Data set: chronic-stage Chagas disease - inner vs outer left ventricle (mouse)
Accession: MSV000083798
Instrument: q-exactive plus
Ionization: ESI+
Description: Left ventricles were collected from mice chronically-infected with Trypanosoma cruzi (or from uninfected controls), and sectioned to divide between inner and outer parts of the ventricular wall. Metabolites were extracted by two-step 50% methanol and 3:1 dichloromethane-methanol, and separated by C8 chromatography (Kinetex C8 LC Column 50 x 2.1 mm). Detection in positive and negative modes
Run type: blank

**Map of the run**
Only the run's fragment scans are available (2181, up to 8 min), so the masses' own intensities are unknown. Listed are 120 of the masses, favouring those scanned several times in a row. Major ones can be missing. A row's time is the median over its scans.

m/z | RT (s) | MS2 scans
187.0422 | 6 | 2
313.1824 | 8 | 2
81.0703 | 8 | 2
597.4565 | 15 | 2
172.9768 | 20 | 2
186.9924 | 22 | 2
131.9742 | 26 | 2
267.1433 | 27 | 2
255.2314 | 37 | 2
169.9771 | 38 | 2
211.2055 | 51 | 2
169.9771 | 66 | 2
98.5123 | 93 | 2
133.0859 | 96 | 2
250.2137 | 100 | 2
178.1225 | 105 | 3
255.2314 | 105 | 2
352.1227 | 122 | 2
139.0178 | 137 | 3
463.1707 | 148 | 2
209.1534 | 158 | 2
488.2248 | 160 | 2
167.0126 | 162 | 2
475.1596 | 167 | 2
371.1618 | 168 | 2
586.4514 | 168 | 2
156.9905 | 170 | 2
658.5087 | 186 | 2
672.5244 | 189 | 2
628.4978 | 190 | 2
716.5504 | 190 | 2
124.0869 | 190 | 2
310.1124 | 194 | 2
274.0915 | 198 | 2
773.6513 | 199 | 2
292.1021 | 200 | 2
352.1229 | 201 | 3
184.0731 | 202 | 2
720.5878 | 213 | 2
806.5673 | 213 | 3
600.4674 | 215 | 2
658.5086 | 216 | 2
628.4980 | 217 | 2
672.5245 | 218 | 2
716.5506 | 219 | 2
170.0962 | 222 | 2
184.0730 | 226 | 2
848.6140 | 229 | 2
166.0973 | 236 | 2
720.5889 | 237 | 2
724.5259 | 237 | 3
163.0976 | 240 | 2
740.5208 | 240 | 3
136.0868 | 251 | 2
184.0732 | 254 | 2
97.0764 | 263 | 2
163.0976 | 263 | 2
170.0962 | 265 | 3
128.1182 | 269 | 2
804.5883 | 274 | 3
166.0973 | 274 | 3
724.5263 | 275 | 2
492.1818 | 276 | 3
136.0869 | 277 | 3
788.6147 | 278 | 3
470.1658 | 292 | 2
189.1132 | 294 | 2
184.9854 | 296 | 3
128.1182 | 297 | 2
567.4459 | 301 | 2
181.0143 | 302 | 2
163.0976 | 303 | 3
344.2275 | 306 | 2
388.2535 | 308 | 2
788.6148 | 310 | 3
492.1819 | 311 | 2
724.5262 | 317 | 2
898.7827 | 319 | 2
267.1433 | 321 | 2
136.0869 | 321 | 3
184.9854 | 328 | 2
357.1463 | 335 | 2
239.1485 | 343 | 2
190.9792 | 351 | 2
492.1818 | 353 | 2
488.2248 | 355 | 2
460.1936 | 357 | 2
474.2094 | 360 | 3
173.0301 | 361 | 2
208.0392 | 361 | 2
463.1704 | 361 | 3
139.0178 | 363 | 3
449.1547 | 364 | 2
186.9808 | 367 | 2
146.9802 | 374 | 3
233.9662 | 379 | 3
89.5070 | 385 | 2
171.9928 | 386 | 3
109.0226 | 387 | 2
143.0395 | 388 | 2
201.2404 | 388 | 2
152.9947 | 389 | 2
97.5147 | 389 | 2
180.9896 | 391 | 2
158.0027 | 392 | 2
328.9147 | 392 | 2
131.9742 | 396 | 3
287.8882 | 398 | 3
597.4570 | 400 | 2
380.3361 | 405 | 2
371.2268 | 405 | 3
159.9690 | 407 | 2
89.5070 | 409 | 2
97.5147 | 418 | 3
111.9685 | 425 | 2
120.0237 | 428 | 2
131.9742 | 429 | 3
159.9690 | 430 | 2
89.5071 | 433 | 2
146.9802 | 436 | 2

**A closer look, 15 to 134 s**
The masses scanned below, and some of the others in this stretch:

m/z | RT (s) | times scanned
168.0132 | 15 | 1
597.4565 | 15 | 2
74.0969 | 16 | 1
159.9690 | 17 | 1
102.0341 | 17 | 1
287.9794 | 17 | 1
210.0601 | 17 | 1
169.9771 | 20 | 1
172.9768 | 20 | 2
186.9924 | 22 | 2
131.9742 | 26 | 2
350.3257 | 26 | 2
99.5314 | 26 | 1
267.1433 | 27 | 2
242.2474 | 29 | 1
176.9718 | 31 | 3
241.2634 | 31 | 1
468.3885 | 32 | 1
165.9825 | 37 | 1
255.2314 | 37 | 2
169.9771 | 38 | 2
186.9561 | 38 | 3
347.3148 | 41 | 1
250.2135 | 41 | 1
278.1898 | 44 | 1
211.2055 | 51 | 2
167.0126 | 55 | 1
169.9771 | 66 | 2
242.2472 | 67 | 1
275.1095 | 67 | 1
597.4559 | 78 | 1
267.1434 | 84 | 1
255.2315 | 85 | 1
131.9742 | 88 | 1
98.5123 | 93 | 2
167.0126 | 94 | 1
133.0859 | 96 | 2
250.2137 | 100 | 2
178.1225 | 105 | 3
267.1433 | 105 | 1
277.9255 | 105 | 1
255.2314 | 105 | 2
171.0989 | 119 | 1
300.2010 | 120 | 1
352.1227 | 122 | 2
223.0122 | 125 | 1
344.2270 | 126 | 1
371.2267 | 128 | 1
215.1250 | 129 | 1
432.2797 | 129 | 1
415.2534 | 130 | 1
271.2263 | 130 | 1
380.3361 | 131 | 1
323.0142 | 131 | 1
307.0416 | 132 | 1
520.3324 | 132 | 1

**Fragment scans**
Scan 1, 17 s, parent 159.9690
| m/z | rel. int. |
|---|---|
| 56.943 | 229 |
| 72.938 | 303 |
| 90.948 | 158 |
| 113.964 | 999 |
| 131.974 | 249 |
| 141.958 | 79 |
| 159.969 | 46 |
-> Reads as inorganic or metal-containing ion.

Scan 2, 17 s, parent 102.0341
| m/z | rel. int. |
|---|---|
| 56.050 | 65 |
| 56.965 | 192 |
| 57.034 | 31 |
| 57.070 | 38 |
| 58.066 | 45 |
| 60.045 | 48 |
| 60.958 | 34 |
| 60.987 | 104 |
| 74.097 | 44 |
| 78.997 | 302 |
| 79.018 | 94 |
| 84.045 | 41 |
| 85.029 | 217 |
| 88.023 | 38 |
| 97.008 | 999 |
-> No confident match or formula.

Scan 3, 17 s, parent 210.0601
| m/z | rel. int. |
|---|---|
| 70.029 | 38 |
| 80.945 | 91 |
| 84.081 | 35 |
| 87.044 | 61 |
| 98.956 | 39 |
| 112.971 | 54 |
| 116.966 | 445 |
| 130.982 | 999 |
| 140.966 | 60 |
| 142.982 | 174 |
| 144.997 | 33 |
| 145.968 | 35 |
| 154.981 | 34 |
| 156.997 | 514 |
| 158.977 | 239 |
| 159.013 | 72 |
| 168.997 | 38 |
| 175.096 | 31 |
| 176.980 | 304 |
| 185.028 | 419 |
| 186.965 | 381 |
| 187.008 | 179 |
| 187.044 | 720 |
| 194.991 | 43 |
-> Ion formula probably C6H12NO7+. This ion alone may not settle the call. Much of the strong signal is not assigned to this ion.

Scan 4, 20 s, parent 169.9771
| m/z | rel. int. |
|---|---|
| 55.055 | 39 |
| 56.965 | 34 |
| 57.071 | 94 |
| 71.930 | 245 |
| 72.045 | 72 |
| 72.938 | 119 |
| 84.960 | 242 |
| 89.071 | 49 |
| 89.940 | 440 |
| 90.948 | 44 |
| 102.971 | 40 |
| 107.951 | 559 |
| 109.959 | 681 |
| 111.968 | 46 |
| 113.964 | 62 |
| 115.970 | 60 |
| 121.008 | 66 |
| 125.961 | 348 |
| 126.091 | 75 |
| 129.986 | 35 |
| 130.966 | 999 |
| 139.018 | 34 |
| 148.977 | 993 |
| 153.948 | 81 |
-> Reads as inorganic or metal-containing ion.

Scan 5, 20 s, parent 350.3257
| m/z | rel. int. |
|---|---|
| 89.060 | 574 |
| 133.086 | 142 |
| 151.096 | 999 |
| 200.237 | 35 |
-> [M+NH4]+ of C19H40O4; a weak lead is 2-[2-(2-tridecoxyethoxy)ethoxy]ethanol, CCCCCCCCCCCCCOCCOCCOCCO or something close to it.
Assigned peaks:
- 151.096 C6H15O4+ (C13H29N lost)
Chance of each structure for C19H40O4 [M+NH4]+:
- 2-[2-(2-tridecoxyethoxy)ethoxy]ethanol, CCCCCCCCCCCCCOCCOCCOCCO (0.31)
- 2-[2-(2-tridecan-2-yloxyethoxy)ethoxy]ethanol, CCCCCCCCCCCC(C)OCCOCCOCCO (0.09)
- other (0.60)

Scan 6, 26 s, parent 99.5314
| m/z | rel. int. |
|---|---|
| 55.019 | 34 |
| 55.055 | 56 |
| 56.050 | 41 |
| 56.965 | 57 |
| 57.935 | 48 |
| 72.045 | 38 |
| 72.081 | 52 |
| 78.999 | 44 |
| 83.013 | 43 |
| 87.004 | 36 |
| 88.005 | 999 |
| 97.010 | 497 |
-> Unassigned.

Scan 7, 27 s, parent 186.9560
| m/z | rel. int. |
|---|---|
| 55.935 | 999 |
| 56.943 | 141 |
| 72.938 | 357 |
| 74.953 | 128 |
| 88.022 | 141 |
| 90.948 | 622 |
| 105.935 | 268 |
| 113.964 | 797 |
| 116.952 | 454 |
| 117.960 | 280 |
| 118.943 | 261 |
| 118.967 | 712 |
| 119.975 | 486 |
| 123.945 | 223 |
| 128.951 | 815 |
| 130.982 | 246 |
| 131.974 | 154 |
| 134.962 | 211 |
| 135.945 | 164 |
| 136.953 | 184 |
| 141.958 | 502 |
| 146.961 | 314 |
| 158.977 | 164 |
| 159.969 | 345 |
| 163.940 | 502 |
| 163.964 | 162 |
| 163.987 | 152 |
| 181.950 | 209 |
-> Reads as inorganic or metal-containing ion.

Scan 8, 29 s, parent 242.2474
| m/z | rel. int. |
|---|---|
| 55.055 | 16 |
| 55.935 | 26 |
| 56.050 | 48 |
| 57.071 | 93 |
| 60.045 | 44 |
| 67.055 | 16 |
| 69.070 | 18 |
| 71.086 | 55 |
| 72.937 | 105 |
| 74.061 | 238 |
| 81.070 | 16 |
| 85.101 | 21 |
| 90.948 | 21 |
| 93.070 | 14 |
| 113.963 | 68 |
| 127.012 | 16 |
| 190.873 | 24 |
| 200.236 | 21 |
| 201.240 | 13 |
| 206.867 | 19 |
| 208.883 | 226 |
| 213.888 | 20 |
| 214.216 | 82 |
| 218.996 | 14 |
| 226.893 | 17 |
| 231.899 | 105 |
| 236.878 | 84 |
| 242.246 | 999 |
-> Precursor loses C2H4 to 214.216. Small ions: 85.101 C6H13+, 74.061 C3H8NO+, 71.086 C5H11+, 69.070 C5H9+, 60.045 C2H6NO+, 57.071 C4H9+, 56.050 C3H6N+, 55.055 C4H7+.

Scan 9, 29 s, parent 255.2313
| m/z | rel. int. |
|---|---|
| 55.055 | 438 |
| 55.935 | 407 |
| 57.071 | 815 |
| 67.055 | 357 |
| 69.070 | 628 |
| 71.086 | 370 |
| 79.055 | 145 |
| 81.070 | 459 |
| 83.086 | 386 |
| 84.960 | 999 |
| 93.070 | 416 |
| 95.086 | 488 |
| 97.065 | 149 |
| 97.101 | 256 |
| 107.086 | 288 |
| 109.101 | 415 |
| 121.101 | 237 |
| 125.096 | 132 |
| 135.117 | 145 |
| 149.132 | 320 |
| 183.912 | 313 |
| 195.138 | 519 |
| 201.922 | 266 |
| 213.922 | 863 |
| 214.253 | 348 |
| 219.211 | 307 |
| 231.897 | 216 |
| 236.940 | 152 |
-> Composition C16H31O2+; not identified further.
Assigned peaks:
- 55.055 C4H7+
- 57.071 C4H9+ (C12H22O2 lost)
- 67.055 C5H7+ (C11H24O2 lost)
- 69.070 C5H9+ (C11H22O2 lost)
- 71.086 C5H11+ (C11H20O2 lost)
- 79.055 C6H7+
- 81.070 C6H9+ (C10H22O2 lost)
- 83.086 C6H11+ (C10H20O2 lost)
- 93.070 C7H9+
- 95.086 C7H11+ (C9H20O2 lost)
- 97.065 C6H9O+ (C10H22O lost)
- 97.101 C7H13+ (C9H18O2 lost)
- 107.086 C8H11+
- 109.101 C8H13+ (C8H18O2 lost)
- 121.101 C9H13+
- 125.096 C8H13O+ (C8H18O lost)
- 135.117 C10H15+
- 219.211 C16H27+ (2 H2O lost)

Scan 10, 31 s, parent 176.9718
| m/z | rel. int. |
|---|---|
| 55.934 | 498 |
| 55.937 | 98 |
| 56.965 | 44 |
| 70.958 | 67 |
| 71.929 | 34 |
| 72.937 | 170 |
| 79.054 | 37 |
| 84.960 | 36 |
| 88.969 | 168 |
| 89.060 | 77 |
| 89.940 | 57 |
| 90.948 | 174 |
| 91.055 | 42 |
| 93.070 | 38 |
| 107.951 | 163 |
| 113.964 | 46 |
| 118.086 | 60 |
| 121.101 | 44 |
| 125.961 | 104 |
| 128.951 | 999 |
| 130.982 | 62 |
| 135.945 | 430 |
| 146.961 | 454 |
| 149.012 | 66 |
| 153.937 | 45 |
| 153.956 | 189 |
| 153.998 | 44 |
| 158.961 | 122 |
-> Reads as inorganic or metal-containing ion.

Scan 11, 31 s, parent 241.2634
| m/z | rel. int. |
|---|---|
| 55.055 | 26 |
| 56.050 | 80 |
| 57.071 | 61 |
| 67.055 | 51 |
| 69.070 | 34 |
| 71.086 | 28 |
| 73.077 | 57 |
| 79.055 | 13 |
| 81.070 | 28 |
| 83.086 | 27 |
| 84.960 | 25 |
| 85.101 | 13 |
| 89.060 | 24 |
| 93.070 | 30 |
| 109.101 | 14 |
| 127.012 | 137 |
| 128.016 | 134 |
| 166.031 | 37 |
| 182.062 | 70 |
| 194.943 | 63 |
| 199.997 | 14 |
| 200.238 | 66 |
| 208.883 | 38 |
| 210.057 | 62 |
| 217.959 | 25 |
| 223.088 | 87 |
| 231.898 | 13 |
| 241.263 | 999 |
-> Small ions: 85.101 C6H13+, 83.086 C6H11+, 73.077 C3H9N2+, 71.086 C5H11+, 69.070 C5H9+, 57.071 C4H9+, 56.050 C3H6N+, 55.055 C4H7+.

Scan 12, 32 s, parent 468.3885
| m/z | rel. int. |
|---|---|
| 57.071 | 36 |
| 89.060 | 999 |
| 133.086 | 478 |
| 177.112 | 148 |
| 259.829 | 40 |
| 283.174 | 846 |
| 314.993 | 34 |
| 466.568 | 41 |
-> C24H54NO7+; most likely C24H50O7 as [M+NH4]+. No structure assigned. Class: Organooxygen compounds.
Chance of each structure for C24H50O7 [M+NH4]+:
- Hexaethylene glycol monododecyl ether, CCCCCCCCCCCCOCCOCCOCCOCCOCCOCCO (0.15)
- CCCCCCCCCCC(C)OCCOCCOCCOCCOCCOCCO (in silico) (0.05)
- CCCCCCCC(CCCC)OCCOCCOCCOCCOCCOCCO (0.04)
- other (0.76)

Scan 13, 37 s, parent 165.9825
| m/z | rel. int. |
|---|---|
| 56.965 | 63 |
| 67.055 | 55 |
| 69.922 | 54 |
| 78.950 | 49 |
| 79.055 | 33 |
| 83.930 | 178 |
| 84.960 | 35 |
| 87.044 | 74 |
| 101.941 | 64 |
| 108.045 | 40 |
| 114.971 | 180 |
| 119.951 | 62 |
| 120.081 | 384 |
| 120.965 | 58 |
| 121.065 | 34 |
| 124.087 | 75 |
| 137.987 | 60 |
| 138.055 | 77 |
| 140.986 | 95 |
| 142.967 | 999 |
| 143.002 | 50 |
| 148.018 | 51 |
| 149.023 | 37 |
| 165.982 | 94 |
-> Likely chromium adduct ion: CrC4H6N2O2+.

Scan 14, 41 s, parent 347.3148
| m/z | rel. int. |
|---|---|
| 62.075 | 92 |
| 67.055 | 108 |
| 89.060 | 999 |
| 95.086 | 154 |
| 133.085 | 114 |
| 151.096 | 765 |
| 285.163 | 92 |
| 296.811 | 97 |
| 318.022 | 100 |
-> [M+H]+ of C20H42O4; a weak lead is 2-[2-(2-tetradecoxyethoxy)ethoxy]ethanol, CCCCCCCCCCCCCCOCCOCCOCCO or something close to it.
Assigned peaks:
- 67.055 C5H7+
- 95.086 C7H11+
- 151.096 C6H15O4+ (C14H28 lost)
Chance of each structure for C20H42O4 [M+H]+:
- 2-[2-(2-tetradecoxyethoxy)ethoxy]ethanol, CCCCCCCCCCCCCCOCCOCCOCCO (0.42)
- other (0.58)

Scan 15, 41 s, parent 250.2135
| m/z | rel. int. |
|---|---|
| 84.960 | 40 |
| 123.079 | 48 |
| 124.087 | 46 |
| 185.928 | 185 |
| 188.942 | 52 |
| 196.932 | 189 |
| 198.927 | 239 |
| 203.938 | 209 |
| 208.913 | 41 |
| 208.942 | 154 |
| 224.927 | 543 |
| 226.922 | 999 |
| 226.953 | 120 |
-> Composition C14H29NNaO+; not identified further. This ion alone may not settle the call. Much of the strong signal is not assigned to this ion.

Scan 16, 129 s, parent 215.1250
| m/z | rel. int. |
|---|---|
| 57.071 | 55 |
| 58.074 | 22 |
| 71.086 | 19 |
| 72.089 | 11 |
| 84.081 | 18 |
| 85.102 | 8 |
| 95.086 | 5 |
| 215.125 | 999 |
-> Small ions: 85.102 C6H13+, 71.086 C5H11+, 57.071 C4H9+.

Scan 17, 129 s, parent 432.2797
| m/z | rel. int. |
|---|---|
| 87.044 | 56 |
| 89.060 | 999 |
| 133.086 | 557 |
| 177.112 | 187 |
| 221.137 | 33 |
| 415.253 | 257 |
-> [M+NH4]+ of C18H38O10, probably Nonaethylene glycol, OCCOCCOCCOCCOCCOCCOCCOCCOCCO.
Assigned peaks:
- 87.044 C4H7O2+
- 89.060 C4H9O2+
- 133.086 C6H13O3+
- 177.112 C8H17O4+
- 415.253 C18H39O10+ (NH3 lost)
Chance of each structure for C18H38O10 [M+NH4]+:
- Nonaethylene glycol, OCCOCCOCCOCCOCCOCCOCCOCCOCCO (0.88)
- other (0.12)

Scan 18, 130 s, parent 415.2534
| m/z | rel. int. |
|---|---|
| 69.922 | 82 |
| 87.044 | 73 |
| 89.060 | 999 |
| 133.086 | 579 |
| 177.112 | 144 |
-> Appears at about the same time as scan 17, and the two masses fit one molecule, C18H38O10, as [M+NH4]+ there and [M+H]+ here. Tentatively Nonaethylene glycol, OCCOCCOCCOCCOCCOCCOCCOCCOCCO (C18H38O10, [M+H]+).
Assigned peaks:
- 87.044 C4H7O2+
- 89.060 C4H9O2+
- 133.086 C6H13O3+
- 177.112 C8H17O4+
Chance of each structure for C18H38O10 [M+H]+:
- Nonaethylene glycol, OCCOCCOCCOCCOCCOCCOCCOCCOCCO (0.63)
- other (0.37)

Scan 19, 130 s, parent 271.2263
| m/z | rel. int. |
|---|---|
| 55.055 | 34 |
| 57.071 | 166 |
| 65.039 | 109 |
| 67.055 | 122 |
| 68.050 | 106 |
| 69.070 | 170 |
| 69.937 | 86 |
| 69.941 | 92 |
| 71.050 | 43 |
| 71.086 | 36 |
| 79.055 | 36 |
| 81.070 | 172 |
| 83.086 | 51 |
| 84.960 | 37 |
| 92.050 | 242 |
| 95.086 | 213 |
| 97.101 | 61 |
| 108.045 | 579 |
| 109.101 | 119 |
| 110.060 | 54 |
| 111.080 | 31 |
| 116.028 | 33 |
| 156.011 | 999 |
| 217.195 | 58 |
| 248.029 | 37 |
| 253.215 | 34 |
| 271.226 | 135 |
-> Ion formula probably C16H31O3+. This spectrum alone may not be enough to confirm it. Much of the strong signal is not assigned to this ion.

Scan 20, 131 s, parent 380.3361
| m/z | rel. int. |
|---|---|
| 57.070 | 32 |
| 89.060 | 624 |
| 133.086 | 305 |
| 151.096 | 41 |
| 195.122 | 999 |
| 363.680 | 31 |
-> [M+NH4]+ of C20H42O5; a weak lead is 3,6,9,12-Tetraoxatetracosan-1-ol, CCCCCCCCCCCCOCCOCCOCCOCCO or something close to it.
Assigned peaks:
- 151.096 C6H15O4+
- 195.122 C8H19O5+ (C12H27N lost)

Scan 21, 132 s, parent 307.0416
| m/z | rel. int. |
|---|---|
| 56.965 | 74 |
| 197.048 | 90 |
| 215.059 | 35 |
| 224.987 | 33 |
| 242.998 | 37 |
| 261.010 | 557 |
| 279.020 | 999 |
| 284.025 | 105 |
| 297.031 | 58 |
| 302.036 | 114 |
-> Reads as metal adduct ion.

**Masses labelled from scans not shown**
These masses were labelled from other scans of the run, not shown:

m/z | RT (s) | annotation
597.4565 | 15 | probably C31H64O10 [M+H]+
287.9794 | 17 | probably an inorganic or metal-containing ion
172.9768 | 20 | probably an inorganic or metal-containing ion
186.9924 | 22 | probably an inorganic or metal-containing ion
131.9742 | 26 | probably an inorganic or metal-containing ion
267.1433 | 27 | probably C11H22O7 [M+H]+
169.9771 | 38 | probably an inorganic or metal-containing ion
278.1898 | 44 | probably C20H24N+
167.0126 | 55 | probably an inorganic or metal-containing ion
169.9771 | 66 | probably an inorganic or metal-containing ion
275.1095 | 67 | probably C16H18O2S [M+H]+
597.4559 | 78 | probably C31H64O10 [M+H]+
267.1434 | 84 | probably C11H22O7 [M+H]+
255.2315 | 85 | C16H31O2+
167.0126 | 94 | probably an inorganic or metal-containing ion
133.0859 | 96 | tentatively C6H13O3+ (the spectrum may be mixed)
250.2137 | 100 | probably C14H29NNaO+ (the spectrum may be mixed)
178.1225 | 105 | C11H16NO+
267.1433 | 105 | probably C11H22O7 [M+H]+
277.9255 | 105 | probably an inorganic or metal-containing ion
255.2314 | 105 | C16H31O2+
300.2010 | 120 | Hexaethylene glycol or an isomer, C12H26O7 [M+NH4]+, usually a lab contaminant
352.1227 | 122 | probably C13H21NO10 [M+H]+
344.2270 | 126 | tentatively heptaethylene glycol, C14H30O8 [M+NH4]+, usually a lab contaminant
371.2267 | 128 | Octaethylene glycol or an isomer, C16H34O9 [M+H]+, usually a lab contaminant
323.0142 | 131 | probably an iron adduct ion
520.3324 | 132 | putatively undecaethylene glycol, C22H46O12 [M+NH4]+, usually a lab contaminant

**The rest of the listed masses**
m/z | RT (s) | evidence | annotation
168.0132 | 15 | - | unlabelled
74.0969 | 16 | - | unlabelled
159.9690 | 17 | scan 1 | probably an inorganic or metal-containing ion
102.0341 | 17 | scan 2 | unlabelled
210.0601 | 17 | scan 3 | tentatively C6H12NO7+ (the spectrum may be mixed)
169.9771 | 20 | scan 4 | probably an inorganic or metal-containing ion
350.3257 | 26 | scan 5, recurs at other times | tentatively 2-[2-(2-tridecoxyethoxy)ethoxy]ethanol or an isomer, C19H40O4 [M+NH4]+, usually a lab contaminant (perhaps background, or a peak's tail)
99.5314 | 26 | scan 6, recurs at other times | unlabelled (perhaps background, or a peak's tail)
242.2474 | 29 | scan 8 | unlabelled
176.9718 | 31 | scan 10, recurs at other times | probably an inorganic or metal-containing ion (perhaps background, or a peak's tail)
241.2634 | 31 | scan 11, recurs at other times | unlabelled (perhaps background, or a peak's tail)
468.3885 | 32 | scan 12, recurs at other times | probably C24H50O7 [M+NH4]+ (perhaps background, or a peak's tail)
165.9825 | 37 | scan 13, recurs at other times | probably a chromium adduct ion (perhaps background, or a peak's tail)
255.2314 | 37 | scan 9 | C16H31O2+
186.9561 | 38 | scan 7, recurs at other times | probably an inorganic or metal-containing ion (perhaps background, or a peak's tail)
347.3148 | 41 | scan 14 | tentatively 2-[2-(2-tetradecoxyethoxy)ethoxy]ethanol or an isomer, C20H42O4 [M+H]+, usually a lab contaminant
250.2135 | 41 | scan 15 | probably C14H29NNaO+ (the spectrum may be mixed)
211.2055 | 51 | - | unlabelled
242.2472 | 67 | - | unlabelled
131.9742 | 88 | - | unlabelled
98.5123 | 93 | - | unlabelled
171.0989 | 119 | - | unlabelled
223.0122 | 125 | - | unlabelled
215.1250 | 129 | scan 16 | unlabelled
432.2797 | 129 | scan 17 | likely Nonaethylene glycol, C18H38O10 [M+NH4]+, usually a lab contaminant
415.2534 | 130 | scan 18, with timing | probably [M+H]+ of the molecule that gives 432.2797 (likely Nonaethylene glycol), usually a lab contaminant
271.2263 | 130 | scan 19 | tentatively C16H31O3+ (the spectrum may be mixed)
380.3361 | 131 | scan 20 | tentatively 3,6,9,12-Tetraoxatetracosan-1-ol or an isomer, C20H42O5 [M+NH4]+, usually a lab contaminant
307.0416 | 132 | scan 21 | probably a metal adduct ion

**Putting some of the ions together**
- At 129 s, 2 masses probably come from one molecule, likely Nonaethylene glycol (C18H38O10), usually a lab contaminant: 432.2797 [M+NH4]+ and 415.2534 [M+H]+.